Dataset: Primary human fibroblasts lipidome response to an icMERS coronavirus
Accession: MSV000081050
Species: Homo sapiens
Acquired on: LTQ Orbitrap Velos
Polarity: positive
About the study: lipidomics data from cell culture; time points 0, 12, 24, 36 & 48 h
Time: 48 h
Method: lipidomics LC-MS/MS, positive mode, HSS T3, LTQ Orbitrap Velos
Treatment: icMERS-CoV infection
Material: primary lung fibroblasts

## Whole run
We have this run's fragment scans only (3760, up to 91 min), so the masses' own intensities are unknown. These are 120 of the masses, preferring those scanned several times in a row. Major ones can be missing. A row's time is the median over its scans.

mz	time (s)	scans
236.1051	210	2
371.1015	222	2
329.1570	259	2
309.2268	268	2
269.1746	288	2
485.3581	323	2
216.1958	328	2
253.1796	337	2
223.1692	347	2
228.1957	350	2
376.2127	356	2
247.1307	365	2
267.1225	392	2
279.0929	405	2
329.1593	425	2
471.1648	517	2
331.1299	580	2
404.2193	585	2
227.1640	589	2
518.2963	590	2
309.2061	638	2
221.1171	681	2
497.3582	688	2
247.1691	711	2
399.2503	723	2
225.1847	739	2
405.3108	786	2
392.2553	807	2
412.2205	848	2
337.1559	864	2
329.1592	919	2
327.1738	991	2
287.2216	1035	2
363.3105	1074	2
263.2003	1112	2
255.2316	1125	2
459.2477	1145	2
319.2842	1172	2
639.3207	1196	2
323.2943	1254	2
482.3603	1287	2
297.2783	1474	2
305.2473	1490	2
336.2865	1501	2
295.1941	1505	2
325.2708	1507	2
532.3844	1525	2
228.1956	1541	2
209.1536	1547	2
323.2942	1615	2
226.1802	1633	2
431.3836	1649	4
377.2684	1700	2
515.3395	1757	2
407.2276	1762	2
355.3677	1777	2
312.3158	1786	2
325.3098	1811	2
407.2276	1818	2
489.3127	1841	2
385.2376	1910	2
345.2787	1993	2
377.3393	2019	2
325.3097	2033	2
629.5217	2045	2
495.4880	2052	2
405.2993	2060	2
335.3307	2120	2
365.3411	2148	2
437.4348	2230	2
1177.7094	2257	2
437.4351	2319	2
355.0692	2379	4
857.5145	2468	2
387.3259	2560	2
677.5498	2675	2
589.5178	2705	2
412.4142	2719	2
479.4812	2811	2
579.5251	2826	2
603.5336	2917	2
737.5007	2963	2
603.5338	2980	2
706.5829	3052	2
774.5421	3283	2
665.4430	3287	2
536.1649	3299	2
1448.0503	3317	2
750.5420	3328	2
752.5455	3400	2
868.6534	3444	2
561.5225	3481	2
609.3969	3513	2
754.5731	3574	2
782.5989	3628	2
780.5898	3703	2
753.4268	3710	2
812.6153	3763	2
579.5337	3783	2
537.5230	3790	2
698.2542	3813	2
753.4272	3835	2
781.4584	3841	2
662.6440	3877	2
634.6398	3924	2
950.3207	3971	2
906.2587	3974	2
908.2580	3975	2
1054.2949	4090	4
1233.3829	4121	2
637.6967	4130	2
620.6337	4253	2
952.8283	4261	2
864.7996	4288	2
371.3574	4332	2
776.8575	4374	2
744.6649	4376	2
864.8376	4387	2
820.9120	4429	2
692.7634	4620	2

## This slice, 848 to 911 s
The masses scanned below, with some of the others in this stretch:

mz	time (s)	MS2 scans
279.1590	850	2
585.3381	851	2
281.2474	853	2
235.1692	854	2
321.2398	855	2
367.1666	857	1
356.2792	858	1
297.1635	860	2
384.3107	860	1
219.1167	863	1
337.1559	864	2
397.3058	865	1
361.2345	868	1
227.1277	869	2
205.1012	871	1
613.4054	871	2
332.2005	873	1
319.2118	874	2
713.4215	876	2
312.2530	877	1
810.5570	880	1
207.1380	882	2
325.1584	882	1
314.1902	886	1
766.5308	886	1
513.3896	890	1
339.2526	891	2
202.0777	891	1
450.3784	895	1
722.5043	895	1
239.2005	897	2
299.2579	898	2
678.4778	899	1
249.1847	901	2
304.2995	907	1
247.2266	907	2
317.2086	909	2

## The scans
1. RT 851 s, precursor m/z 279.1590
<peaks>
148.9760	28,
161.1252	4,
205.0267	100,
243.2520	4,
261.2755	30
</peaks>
Composition C16H23O4+; not identified further. A better scan would help confirm this. Much of the strong signal is not assigned to this ion.

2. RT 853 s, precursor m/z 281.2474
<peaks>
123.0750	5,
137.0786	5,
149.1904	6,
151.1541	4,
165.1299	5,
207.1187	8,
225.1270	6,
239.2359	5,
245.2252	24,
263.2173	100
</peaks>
Ion formula probably C18H33O2+. Much of the strong signal is not assigned to this ion.

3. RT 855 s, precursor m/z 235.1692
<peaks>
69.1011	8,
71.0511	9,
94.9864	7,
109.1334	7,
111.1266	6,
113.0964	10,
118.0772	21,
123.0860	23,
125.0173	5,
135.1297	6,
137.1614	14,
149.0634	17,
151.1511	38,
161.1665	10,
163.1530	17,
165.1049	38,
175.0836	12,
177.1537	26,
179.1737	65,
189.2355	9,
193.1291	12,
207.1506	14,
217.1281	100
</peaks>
Composition C15H23O2+; not identified further. A better scan would help confirm this. Much of the strong signal is not assigned to this ion.

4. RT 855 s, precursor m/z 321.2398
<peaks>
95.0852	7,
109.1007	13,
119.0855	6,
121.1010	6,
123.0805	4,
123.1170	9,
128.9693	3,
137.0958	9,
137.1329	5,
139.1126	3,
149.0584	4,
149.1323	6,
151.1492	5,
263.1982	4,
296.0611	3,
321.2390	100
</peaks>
C18H34NaO3+; most likely C18H34O3 as [M+Na]+. No structure assigned. A better scan would help confirm this.
Ranked candidates for C18H34O3 [M+Na]+: 18% FA 18:1+1O, CCCCCCCCC1OC1CCCCCCCC(=O)O; 3% rosaprostol, CCCCCCC1CCC(O)C1CCCCCCC(=O)O; 79% none of these
Peak assignments: 95.0852 C7H11+; 109.1007 C8H13+; 119.0855 C9H11+; 121.1010 C9H13+; 123.0805 C8H11O+; 123.1170 C9H15+; 137.0958 C9H13O+; 137.1329 C10H17+; 149.1323 C11H17+; 263.1982 C15H28NaO2+; 321.2390 C18H34NaO3+ precursor

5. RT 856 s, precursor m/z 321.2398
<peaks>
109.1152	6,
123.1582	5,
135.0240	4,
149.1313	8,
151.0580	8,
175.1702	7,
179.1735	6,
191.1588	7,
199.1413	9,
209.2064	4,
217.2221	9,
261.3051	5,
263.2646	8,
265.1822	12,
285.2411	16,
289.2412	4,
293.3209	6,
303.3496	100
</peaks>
Ion formula probably C18H34NaO3+. A better scan would help confirm this. Much of the strong signal is not assigned to this ion.

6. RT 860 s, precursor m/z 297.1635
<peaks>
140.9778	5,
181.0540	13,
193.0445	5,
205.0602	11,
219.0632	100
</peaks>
Composition C23H21+; not identified further. A better scan would help confirm this. Much of the strong signal is not assigned to this ion.

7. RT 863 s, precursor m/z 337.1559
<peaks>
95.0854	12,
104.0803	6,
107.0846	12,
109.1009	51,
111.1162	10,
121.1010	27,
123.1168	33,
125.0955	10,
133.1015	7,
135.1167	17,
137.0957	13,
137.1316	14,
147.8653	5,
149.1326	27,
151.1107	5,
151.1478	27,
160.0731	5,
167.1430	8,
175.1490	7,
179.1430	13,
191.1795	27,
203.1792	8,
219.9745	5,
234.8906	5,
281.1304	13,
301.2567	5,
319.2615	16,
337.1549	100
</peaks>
By mass alone: 167.1430 C11H19O+, 151.1478 C11H19+, 149.1326 C11H17+, 137.1316 C10H17+, 135.1167 C10H15+, 133.1015 C10H13+, 123.1168 C9H15+, 121.1010 C9H13+, 111.1162 C8H15+, 109.1009 C8H13+, 95.0854 C7H11+. Formula candidates: C18H26O4P+, score 0.37. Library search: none.

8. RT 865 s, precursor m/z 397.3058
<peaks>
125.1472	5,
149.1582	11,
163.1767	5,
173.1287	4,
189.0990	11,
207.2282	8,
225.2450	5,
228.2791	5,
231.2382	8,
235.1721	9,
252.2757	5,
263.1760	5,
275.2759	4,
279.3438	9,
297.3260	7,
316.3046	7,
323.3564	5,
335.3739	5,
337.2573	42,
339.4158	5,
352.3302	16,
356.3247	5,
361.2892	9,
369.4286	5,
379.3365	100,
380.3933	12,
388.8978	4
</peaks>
Ion formula probably C22H41N2O4+. A better scan would help confirm this. Much of the strong signal is not assigned to this ion.

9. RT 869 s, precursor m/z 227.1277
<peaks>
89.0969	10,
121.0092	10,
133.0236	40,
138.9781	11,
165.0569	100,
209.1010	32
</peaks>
Composition C12H19O4+; not identified further. A better scan would help confirm this. Much of the strong signal is not assigned to this ion.

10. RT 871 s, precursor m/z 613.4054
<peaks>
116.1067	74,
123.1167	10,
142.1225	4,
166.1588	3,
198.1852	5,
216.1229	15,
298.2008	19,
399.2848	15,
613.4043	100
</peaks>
C32H57N2O9+; most likely C32H56N2O9 as [M+H]+. No structure assigned.
Peak assignments: 116.1067 C6H14NO+; 123.1167 C9H15+; 142.1225 C8H16NO+; 166.1588 C11H20N+; 198.1852 C12H24NO+; 216.1229 C10H18NO4+; 298.2008 C16H28NO4+; 399.2848 C21H39N2O5+; 613.4043 C32H57N2O9+ precursor

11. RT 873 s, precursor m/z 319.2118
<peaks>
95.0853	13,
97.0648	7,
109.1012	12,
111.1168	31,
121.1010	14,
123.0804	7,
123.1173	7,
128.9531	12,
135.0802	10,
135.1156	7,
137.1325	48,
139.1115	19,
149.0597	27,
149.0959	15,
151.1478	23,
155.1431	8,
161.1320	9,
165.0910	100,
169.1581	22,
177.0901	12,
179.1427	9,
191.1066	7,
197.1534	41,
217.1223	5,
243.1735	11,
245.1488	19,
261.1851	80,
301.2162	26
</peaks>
By mass alone: 155.1431 C10H19O+, 151.1478 C11H19+, 139.1115 C9H15O+, 137.1325 C10H17+, 123.1173 C9H15+, 111.1168 C8H15+, 109.1012 C8H13+, 97.0648 C6H9O+, 95.0853 C7H11+. Formula candidates: C17H27N4O2+, score 0.12. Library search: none.

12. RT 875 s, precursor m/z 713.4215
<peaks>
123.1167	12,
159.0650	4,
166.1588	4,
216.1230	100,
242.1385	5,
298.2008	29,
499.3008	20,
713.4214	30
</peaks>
Ion formula probably C36H61N2O12+.
Peak assignments: 123.1167 C9H15+; 159.0650 C7H11O4+; 166.1588 C11H20N+; 216.1230 C10H18NO4+; 242.1385 C12H20NO4+; 298.2008 C16H28NO4+; 499.3008 C25H43N2O8+; 713.4214 C36H61N2O12+ precursor

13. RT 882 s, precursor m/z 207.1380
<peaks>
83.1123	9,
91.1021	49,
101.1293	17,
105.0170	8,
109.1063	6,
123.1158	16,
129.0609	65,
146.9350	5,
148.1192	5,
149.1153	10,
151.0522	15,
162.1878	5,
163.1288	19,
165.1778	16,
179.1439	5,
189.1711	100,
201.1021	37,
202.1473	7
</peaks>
Composition C13H19O2+; not identified further. A better scan would help confirm this. Much of the strong signal is not assigned to this ion.

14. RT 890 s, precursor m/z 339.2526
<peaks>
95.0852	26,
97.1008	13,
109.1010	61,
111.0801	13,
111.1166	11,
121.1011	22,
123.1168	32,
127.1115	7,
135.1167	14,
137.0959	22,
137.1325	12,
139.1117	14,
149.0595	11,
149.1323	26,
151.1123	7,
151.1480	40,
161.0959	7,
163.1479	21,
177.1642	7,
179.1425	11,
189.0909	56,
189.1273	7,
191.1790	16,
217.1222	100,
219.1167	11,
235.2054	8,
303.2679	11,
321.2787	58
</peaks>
Ion formula probably C20H35O4+.
Peak assignments: 95.0852 C7H11+; 97.1008 C7H13+; 109.1010 C8H13+; 111.0801 C7H11O+; 111.1166 C8H15+; 121.1011 C9H13+; 123.1168 C9H15+; 127.1115 C8H15O+; 135.1167 C10H15+; 137.0959 C9H13O+; 137.1325 C10H17+; 139.1117 C9H15O+; 149.0595 C9H9O2+; 149.1323 C11H17+; 151.1123 C10H15O+; 151.1480 C11H19+; 161.0959 C11H13O+; 163.1479 C12H19+; 177.1642 C13H21+; 179.1425 C12H19O+; 191.1790 C14H23+; 235.2054 C16H27O+

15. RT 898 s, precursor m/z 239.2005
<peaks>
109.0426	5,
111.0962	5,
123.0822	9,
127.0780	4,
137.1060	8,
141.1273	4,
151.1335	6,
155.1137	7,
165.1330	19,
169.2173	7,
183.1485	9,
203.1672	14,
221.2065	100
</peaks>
Composition C15H27O2+; not identified further. A better scan would help confirm this. Much of the strong signal is not assigned to this ion.

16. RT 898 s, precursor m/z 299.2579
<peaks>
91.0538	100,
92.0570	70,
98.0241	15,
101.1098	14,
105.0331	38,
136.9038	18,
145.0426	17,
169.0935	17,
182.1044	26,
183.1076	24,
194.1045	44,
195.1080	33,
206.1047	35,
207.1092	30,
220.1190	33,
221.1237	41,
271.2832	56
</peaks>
Ion formula probably C18H35O3+. This ion alone may not settle the call.

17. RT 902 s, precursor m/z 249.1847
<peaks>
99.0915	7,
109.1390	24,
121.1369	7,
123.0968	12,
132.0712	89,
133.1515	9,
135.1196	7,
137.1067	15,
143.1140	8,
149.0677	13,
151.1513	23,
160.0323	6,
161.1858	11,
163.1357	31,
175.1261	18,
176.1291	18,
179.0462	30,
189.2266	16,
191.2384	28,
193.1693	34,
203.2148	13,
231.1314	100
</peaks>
Composition C16H25O2+; not identified further. A better scan would help confirm this. Much of the strong signal is not assigned to this ion.

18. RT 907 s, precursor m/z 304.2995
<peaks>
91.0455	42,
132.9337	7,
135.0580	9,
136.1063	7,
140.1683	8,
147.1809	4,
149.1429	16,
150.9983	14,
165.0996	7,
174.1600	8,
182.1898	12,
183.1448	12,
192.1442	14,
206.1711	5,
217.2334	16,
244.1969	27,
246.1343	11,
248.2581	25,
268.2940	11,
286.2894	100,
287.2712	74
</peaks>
Mass differences fit H2O to 286.2894. No confident formula. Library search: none.

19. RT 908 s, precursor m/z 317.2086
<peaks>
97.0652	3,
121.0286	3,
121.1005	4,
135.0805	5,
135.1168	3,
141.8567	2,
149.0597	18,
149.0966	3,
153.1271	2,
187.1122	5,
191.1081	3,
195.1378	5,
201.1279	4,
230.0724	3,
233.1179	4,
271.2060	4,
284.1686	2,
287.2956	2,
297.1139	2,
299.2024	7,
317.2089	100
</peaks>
By mass alone: 153.1271 C10H17O+, 149.0966 C10H13O+, 135.1168 C10H15+, 135.0805 C9H11O+, 121.1005 C9H13+, 97.0652 C6H9O+. No confident formula. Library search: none.

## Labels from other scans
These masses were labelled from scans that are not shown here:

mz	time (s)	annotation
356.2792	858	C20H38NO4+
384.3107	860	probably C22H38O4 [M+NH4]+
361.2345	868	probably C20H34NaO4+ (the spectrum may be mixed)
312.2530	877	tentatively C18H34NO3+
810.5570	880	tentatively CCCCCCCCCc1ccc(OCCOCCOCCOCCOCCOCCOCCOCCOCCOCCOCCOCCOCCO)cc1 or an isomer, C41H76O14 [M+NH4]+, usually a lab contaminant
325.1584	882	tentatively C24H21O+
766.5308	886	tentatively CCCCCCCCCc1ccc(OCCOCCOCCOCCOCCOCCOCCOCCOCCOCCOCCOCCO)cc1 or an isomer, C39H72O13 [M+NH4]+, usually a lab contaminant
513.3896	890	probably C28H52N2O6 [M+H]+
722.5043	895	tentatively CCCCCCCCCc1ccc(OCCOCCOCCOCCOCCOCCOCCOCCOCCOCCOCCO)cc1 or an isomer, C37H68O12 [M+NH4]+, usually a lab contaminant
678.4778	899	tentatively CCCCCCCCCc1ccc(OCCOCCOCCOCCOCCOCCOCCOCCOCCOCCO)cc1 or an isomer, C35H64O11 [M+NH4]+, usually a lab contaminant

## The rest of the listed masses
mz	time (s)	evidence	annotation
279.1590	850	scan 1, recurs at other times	probably C16H23O4+ (the spectrum may be mixed) (perhaps background, or a peak's tail)
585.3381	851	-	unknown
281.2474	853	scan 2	tentatively C18H33O2+ (the spectrum may be mixed)
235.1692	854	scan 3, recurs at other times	probably C15H23O2+ (the spectrum may be mixed) (perhaps background, or a peak's tail)
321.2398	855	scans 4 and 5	probably C18H34O3 [M+Na]+
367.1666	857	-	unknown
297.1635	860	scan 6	probably C23H21+ (the spectrum may be mixed)
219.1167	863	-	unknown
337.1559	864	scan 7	unknown
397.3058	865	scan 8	tentatively C22H41N2O4+ (the spectrum may be mixed)
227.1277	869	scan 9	probably C12H19O4+ (the spectrum may be mixed)
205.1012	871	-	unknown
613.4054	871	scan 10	probably C32H56N2O9 [M+H]+
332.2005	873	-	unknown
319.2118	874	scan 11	unknown
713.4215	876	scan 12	tentatively C36H61N2O12+
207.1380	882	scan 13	probably C13H19O2+ (the spectrum may be mixed)
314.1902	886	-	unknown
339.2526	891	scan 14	tentatively C20H35O4+
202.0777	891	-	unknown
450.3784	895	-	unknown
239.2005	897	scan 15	probably C15H27O2+ (the spectrum may be mixed)
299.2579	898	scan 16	tentatively C18H35O3+
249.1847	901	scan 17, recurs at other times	probably C16H25O2+ (the spectrum may be mixed) (perhaps background, or a peak's tail)
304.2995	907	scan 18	unknown
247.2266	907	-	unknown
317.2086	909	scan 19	unknown